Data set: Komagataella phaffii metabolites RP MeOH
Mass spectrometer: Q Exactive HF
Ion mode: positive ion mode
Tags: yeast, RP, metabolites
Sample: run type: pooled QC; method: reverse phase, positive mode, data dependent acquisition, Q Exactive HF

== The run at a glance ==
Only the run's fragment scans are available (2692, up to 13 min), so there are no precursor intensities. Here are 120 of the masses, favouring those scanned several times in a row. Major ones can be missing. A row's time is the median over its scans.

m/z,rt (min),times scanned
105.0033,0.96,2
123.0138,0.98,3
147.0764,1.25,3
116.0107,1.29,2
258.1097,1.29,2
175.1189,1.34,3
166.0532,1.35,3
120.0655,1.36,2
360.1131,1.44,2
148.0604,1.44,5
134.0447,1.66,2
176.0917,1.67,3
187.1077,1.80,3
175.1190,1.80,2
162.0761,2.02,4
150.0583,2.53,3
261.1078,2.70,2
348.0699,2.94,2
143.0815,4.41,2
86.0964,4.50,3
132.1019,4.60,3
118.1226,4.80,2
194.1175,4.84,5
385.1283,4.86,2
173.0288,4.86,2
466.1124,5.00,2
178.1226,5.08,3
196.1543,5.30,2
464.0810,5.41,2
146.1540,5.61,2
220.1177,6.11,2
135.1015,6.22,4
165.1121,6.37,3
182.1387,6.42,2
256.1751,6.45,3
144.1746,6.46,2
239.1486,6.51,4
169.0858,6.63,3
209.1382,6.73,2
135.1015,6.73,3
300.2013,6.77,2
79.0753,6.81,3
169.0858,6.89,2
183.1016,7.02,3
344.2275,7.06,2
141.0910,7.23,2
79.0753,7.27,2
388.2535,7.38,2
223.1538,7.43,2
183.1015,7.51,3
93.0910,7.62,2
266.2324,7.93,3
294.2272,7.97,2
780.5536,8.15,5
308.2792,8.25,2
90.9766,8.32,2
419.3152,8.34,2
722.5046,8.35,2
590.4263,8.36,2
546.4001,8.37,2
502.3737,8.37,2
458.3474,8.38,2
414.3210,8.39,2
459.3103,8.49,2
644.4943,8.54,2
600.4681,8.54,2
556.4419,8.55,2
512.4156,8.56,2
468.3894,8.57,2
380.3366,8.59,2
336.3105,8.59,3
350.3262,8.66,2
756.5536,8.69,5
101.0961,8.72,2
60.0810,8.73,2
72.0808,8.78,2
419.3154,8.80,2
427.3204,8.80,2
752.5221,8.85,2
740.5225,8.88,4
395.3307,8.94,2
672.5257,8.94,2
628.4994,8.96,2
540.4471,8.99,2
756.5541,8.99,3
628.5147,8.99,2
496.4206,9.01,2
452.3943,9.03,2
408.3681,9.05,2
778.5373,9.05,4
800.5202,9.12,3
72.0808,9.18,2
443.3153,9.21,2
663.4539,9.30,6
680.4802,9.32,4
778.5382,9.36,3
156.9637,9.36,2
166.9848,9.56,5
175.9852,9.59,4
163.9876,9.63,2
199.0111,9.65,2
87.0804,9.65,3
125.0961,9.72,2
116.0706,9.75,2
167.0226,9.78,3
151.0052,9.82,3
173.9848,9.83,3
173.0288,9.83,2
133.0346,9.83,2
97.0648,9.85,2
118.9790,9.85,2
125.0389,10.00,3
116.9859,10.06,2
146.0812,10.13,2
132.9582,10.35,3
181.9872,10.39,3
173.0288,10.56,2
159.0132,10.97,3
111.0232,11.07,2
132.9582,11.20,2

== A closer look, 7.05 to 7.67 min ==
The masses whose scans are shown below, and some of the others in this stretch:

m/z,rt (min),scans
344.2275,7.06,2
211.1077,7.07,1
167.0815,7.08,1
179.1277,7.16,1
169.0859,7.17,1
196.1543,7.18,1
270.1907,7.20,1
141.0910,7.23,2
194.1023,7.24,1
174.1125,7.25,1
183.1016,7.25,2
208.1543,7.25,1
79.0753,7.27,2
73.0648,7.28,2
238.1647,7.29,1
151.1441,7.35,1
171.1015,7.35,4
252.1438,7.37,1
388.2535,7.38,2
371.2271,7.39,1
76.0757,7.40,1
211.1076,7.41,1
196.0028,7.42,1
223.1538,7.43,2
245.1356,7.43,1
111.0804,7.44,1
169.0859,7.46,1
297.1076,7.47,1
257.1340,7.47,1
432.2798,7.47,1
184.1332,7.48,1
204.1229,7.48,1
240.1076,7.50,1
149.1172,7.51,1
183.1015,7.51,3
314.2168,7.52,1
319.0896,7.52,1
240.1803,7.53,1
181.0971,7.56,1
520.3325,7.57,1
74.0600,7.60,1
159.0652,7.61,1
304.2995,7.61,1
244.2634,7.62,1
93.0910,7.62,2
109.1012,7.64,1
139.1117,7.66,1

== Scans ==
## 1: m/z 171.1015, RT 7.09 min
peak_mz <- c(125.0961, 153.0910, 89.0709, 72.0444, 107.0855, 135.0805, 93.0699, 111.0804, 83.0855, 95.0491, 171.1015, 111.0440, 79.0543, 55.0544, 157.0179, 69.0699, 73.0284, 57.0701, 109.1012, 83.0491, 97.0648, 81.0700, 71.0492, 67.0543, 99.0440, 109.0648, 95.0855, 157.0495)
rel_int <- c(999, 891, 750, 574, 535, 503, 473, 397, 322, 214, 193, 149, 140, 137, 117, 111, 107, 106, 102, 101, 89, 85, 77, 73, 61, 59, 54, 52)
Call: Ion C9H15O3+, likely [M+H]+ of C9H14O3; structure open. Confidence 0.81.
Peak formulas, by exact mass:
- 55.0544 C4H7+
- 57.0701 C4H9+
- 67.0543 C5H7+
- 69.0699 C5H9+
- 71.0492 C4H7O+
- 73.0284 C3H5O2+
- 79.0543 C6H7+
- 81.0700 C6H9+
- 83.0491 C5H7O+
- 83.0855 C6H11+
- 93.0699 C7H9+
- 95.0491 C6H7O+
- 95.0855 C7H11+
- 97.0648 C6H9O+
- 99.0440 C5H7O2+
- 107.0855 C8H11+
- 109.0648 C7H9O+
- 109.1012 C8H13+
- 111.0440 C6H7O2+
- 111.0804 C7H11O+
- 125.0961 C8H13O+
- 135.0805 C9H11O+
- 153.0910 C9H13O2+
- 171.1015 C9H15O3+ precursor

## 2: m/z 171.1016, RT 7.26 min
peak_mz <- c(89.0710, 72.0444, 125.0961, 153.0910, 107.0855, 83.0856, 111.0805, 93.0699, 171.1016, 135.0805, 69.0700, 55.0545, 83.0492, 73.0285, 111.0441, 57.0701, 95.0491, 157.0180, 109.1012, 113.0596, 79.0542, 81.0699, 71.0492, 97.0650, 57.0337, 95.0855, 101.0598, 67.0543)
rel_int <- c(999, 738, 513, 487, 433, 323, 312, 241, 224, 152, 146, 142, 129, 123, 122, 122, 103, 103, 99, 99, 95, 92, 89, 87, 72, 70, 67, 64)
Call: Ion C9H15O3+, likely [M+H]+ of C9H14O3; structure open. Confidence 0.82.
Peak formulas, by exact mass:
- 55.0545 C4H7+
- 57.0337 C3H5O+
- 57.0701 C4H9+
- 67.0543 C5H7+
- 69.0700 C5H9+
- 71.0492 C4H7O+
- 73.0285 C3H5O2+
- 79.0542 C6H7+
- 81.0699 C6H9+
- 83.0492 C5H7O+
- 83.0856 C6H11+
- 93.0699 C7H9+
- 95.0491 C6H7O+
- 95.0855 C7H11+
- 97.0650 C6H9O+
- 101.0598 C5H9O2+
- 107.0855 C8H11+
- 109.1012 C8H13+
- 111.0441 C6H7O2+
- 111.0805 C7H11O+
- 113.0596 C6H9O2+
- 125.0961 C8H13O+
- 135.0805 C9H11O+
- 153.0910 C9H13O2+
- 171.1016 C9H15O3+ precursor

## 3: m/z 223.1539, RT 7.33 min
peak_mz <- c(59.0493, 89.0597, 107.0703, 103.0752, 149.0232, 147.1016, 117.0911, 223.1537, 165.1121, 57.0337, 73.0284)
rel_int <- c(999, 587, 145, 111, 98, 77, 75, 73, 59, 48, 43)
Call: [M+H]+ of C10H22O5; probably Tetraglyme, COCCOCCOCCOCCOC or a near isomer. Confidence 0.71.
Possible structures for C10H22O5 [M+H]+ (probability):
- 38% Tetraglyme, COCCOCCOCCOCCOC
- 4% CC(O)COC(C)COCCOCCO (in silico)
- 58% something else
Peak formulas, by exact mass:
- 57.0337 C3H5O+
- 59.0493 C3H7O+
- 73.0284 C3H5O2+
- 89.0597 C4H9O2+
- 103.0752 C5H11O2+
- 107.0703 C4H11O3+
- 117.0911 C6H13O2+
- 147.1016 C7H15O3+
- 165.1121 C7H17O4+
- 223.1537 C10H23O5+ precursor

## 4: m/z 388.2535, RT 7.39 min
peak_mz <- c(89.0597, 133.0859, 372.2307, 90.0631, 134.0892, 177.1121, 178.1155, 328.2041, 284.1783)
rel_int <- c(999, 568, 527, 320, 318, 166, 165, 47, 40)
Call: [M+NH4]+ of C16H34O9, probably Octaethylene glycol, OCCOCCOCCOCCOCCOCCOCCOCCO. Confidence 0.79.
Possible structures for C16H34O9 [M+NH4]+ (probability):
- 79% Octaethylene glycol, OCCOCCOCCOCCOCCOCCOCCOCCO
- 21% something else
Peak formulas, by exact mass:
- 89.0597 C4H9O2+
- 133.0859 C6H13O3+
- 177.1121 C8H17O4+

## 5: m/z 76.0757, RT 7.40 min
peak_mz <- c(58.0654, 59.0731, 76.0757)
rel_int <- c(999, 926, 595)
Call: [M+H]+ of C3H9NO; probably Trimethylamine N-oxide, C[N+](C)(C)[O-] or a near isomer. Confidence 0.83. Class: Organonitrogen compounds.
Possible structures for C3H9NO [M+H]+ (probability):
- 45% Trimethylamine N-oxide, C[N+](C)(C)[O-]
- 55% something else
Peak formulas, by exact mass:
- 58.0654 C3H8N+
- 76.0757 C3H10NO+ precursor

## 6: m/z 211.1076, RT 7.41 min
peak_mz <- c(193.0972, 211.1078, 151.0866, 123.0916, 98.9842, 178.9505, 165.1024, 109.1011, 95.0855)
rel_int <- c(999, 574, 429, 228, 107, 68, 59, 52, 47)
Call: Ion C10H15N2O3+, likely [M+H]+ of C10H14N2O3; structure open. Confidence 0.84.
Peak formulas, by exact mass:
- 95.0855 C7H11+
- 109.1011 C8H13+
- 123.0916 C7H11N2+
- 151.0866 C8H11N2O+
- 165.1024 C9H13N2O+
- 193.0972 C10H13N2O2+
- 211.1078 C10H15N2O3+ precursor

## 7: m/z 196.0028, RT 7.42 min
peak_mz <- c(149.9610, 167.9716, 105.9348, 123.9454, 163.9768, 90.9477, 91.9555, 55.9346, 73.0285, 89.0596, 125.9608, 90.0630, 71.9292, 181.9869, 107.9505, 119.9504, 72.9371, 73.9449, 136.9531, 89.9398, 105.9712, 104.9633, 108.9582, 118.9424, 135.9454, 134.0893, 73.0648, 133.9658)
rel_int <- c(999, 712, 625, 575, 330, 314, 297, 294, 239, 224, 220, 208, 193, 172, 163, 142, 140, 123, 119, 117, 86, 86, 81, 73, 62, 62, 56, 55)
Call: Reads as inorganic or metal-containing ion. Confidence 0.80.

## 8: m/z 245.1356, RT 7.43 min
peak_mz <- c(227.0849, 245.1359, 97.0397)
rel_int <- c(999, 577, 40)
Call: Elutes with scan 3, and together they fit one molecule, C10H22O5, as [M+H]+ there and [M+Na]+ here. So this ion is probably C10H22NaO5+.

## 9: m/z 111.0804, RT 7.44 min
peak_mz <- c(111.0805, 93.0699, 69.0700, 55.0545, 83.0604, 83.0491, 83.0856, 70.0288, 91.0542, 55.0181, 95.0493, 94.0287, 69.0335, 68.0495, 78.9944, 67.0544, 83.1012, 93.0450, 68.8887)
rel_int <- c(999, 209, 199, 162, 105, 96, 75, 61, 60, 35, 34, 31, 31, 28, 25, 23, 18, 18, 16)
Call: Composition C7H11O+; not identified further. Confidence 1.00.
Peak formulas, by exact mass:
- 55.0181 C3H3O+
- 55.0545 C4H7+
- 67.0544 C5H7+
- 69.0335 C4H5O+
- 69.0700 C5H9+
- 83.0491 C5H7O+
- 83.0856 C6H11+
- 93.0699 C7H9+
- 95.0493 C6H7O+
- 111.0805 C7H11O+ precursor

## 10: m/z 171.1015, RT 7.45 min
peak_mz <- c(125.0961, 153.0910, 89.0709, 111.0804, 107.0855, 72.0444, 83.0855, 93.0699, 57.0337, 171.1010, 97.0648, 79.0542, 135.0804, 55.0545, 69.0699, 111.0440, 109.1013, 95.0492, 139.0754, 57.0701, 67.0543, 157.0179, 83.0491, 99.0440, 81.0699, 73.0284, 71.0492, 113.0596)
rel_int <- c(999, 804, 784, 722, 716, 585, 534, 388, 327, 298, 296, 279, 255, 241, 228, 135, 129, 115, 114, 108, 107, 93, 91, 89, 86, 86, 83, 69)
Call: Ion C9H15O3+, likely [M+H]+ of C9H14O3; structure open. Confidence 0.88.
Peak formulas, by exact mass:
- 55.0545 C4H7+
- 57.0337 C3H5O+
- 57.0701 C4H9+
- 67.0543 C5H7+
- 69.0699 C5H9+
- 71.0492 C4H7O+
- 73.0284 C3H5O2+
- 79.0542 C6H7+
- 81.0699 C6H9+
- 83.0491 C5H7O+
- 83.0855 C6H11+
- 93.0699 C7H9+
- 95.0492 C6H7O+
- 97.0648 C6H9O+
- 99.0440 C5H7O2+
- 107.0855 C8H11+
- 109.1013 C8H13+
- 111.0440 C6H7O2+
- 111.0804 C7H11O+
- 113.0596 C6H9O2+
- 125.0961 C8H13O+
- 135.0804 C9H11O+
- 139.0754 C8H11O2+
- 153.0910 C9H13O2+
- 171.1010 C9H15O3+ precursor

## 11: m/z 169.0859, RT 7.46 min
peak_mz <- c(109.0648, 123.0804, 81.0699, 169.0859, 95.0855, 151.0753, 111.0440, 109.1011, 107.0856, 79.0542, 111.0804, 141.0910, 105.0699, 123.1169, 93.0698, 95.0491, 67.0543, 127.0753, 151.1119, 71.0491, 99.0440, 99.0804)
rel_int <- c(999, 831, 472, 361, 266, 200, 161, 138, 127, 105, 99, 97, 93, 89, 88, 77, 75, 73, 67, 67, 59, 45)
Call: Composition C9H13O3+; not identified further. Confidence 1.00.
Peak formulas, by exact mass:
- 67.0543 C5H7+
- 71.0491 C4H7O+
- 79.0542 C6H7+
- 81.0699 C6H9+
- 93.0698 C7H9+
- 95.0491 C6H7O+
- 95.0855 C7H11+
- 99.0440 C5H7O2+
- 99.0804 C6H11O+
- 105.0699 C8H9+
- 107.0856 C8H11+
- 109.0648 C7H9O+
- 111.0440 C6H7O2+
- 111.0804 C7H11O+
- 123.0804 C8H11O+
- 127.0753 C7H11O2+
- 141.0910 C8H13O2+
- 151.0753 C9H11O2+
- 169.0859 C9H13O3+ precursor

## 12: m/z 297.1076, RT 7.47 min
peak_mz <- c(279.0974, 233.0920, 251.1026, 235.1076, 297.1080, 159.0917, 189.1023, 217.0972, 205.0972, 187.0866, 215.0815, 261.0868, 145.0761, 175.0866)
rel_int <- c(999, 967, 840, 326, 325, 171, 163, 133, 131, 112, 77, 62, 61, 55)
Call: Ion C13H17N2O6+, likely [M+H]+ of C13H16N2O6; structure open. Confidence 0.93.
Possible structures for C13H16N2O6 [M+H]+ (probability):
- 7% Cc1ncc(CO)c(C=NC(CCC(=O)O)C(=O)O)c1O
- 3% O=C(O)CCC(N=CC=C1C=C(C(=O)O)NCC1)C(=O)O
- 3% O=C(O)CCc1cnc(CCC(=O)O)c(CCC(=O)O)n1 (in silico)
- 87% something else
Peak formulas, by exact mass:
- 145.0761 C9H9N2+
- 159.0917 C10H11N2+
- 175.0866 C10H11N2O+
- 187.0866 C11H11N2O+
- 189.1023 C11H13N2O+
- 205.0972 C11H13N2O2+
- 215.0815 C12H11N2O2+
- 217.0972 C12H13N2O2+
- 233.0920 C12H13N2O3+
- 235.1076 C12H15N2O3+
- 251.1026 C12H15N2O4+
- 261.0868 C13H13N2O4+
- 279.0974 C13H15N2O5+
- 297.1080 C13H17N2O6+ precursor

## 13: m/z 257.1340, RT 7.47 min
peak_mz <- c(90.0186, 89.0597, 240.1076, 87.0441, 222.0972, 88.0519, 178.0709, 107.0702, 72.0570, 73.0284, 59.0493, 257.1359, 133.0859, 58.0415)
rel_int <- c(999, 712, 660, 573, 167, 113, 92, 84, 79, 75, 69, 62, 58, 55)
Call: Tentative composition C8H21N2O7+. Confidence 0.51.
Peak formulas, by exact mass:
- 59.0493 C3H7O+
- 73.0284 C3H5O2+
- 87.0441 C4H7O2+
- 89.0597 C4H9O2+
- 90.0186 C2H4NO3+
- 107.0702 C4H11O3+
- 133.0859 C6H13O3+
- 178.0709 C6H12NO5+
- 222.0972 C8H16NO6+
- 240.1076 C8H18NO7+
- 257.1359 C8H21N2O7+ precursor

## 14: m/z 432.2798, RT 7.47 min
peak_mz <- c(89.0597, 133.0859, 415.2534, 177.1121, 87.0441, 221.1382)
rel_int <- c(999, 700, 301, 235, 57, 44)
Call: [M+NH4]+ of C18H38O10, probably Nonaethylene glycol, OCCOCCOCCOCCOCCOCCOCCOCCOCCO. Confidence 0.88.
Possible structures for C18H38O10 [M+NH4]+ (probability):
- 88% Nonaethylene glycol, OCCOCCOCCOCCOCCOCCOCCOCCOCCO
- 12% something else
Peak formulas, by exact mass:
- 87.0441 C4H7O2+
- 89.0597 C4H9O2+
- 133.0859 C6H13O3+
- 177.1121 C8H17O4+
- 221.1382 C10H21O5+
- 415.2534 C18H39O10+

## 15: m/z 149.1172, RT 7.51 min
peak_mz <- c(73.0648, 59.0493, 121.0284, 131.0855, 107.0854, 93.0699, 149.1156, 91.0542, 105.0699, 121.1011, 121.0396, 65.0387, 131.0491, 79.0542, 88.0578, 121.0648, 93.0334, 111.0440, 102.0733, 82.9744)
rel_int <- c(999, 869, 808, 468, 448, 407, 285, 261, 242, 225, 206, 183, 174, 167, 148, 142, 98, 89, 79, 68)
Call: Ion C7H17O3+, likely [M+H]+ of C7H16O3; structure open.

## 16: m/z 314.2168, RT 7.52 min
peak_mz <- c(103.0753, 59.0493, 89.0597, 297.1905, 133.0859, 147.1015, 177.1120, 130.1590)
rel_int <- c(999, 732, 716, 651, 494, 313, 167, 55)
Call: [M+NH4]+ of C13H28O7, probably hexaethylene glycol monomethyl ether, COCCOCCOCCOCCOCCOCCO. Confidence 0.78.
Possible structures for C13H28O7 [M+NH4]+ (probability):
- 78% hexaethylene glycol monomethyl ether, COCCOCCOCCOCCOCCOCCO
- 22% something else
Peak formulas, by exact mass:
- 59.0493 C3H7O+
- 89.0597 C4H9O2+
- 103.0753 C5H11O2+
- 133.0859 C6H13O3+
- 147.1015 C7H15O3+
- 297.1905 C13H29O7+

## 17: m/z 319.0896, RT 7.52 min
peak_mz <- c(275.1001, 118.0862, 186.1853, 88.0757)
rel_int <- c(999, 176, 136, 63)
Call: Appears at about the same time as scan 12, and together they fit one molecule, C13H16N2O6, as [M+H]+ there and [M+Na]+ here. So this ion is probably C13H16N2NaO6+.
Peak formulas, by exact mass:
- 88.0757 C4H10NO+
- 118.0862 C5H12NO2+
- 275.1001 C12H16N2NaO4+

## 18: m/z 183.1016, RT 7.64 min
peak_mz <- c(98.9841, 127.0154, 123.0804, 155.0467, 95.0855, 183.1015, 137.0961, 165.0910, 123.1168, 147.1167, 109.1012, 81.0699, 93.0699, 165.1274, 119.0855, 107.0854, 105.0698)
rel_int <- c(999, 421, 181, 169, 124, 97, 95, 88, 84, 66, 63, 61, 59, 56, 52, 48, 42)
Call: Ion C10H15O3+, likely [M+H]+ of C10H14O3; structure open. Some main peaks are unassigned, so the spectrum may be mixed.

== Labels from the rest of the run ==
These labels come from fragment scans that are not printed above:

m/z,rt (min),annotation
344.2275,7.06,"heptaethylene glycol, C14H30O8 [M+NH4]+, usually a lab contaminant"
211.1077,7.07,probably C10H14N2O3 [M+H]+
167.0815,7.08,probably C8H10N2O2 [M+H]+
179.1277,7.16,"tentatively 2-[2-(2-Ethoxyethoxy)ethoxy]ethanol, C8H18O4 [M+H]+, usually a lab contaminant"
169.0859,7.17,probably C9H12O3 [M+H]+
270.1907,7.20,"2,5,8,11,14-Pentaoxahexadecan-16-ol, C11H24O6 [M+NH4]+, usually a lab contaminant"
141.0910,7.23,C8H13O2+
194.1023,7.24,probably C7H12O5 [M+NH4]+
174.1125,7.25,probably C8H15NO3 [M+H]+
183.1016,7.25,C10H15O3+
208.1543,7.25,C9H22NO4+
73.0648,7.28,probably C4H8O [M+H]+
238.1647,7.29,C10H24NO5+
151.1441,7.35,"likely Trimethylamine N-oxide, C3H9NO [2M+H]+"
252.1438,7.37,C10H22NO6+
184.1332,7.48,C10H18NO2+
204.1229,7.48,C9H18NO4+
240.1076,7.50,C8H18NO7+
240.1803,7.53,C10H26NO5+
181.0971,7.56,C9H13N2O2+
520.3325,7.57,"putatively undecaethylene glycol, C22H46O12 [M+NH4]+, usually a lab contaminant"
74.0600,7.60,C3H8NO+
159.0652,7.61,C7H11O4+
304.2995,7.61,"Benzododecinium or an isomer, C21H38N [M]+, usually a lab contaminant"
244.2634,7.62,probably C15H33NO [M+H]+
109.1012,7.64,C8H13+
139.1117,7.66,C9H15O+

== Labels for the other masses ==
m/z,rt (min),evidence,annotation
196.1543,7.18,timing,"probably [M+NH4]+ of the molecule that gives 179.1277 (tentatively 2-[2-(2-Ethoxyethoxy)ethoxy]ethanol), usually a lab contaminant"
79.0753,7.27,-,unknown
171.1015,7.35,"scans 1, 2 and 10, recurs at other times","probably C9H14O3 [M+H]+ (perhaps background, or a peak's tail)"
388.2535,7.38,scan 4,"likely Octaethylene glycol, C16H34O9 [M+NH4]+, usually a lab contaminant"
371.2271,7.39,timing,"probably [M+H]+ of the molecule that gives 388.2535 (likely Octaethylene glycol), usually a lab contaminant"
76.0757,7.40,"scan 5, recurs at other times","likely Trimethylamine N-oxide or an isomer, C3H9NO [M+H]+ (perhaps background, or a peak's tail)"
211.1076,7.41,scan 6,probably C10H14N2O3 [M+H]+
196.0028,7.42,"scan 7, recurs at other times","probably an inorganic or metal-containing ion (perhaps background, or a peak's tail)"
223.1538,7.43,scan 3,"likely Tetraglyme or an isomer, C10H22O5 [M+H]+, usually a lab contaminant"
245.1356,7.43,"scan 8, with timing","probably [M+Na]+ of the molecule that gives 223.1538 (likely Tetraglyme or an isomer), usually a lab contaminant"
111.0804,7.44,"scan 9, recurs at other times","C7H11O+ (perhaps background, or a peak's tail)"
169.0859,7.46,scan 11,C9H13O3+
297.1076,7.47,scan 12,probably C13H16N2O6 [M+H]+
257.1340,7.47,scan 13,tentatively C8H21N2O7+
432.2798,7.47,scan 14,"likely Nonaethylene glycol, C18H38O10 [M+NH4]+, usually a lab contaminant"
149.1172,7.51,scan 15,probably C7H16O3 [M+H]+
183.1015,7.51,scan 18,probably C10H14O3 [M+H]+ (the spectrum may be mixed)
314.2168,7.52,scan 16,"likely hexaethylene glycol monomethyl ether, C13H28O7 [M+NH4]+, usually a lab contaminant"
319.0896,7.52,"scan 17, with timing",probably [M+Na]+ of the molecule that gives 297.1076 (C13H16N2O6)
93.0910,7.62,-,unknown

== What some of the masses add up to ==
- At 7.16 min, 2 masses probably come from one molecule, tentatively 2-[2-(2-Ethoxyethoxy)ethoxy]ethanol (C8H18O4), usually a lab contaminant: 179.1277 [M+H]+ and 196.1543 [M+NH4]+.
- At 7.38 min, 2 masses probably come from one molecule, likely Octaethylene glycol (C16H34O9), usually a lab contaminant: 388.2535 [M+NH4]+ and 371.2271 [M+H]+.
- At 7.43 min, 2 masses probably come from one molecule, likely Tetraglyme or an isomer (C10H22O5), usually a lab contaminant: 223.1538 [M+H]+ and 245.1356 [M+Na]+.
- At 7.47 min, 2 masses probably come from one molecule, C13H16N2O6: 297.1076 [M+H]+ and 319.0896 [M+Na]+.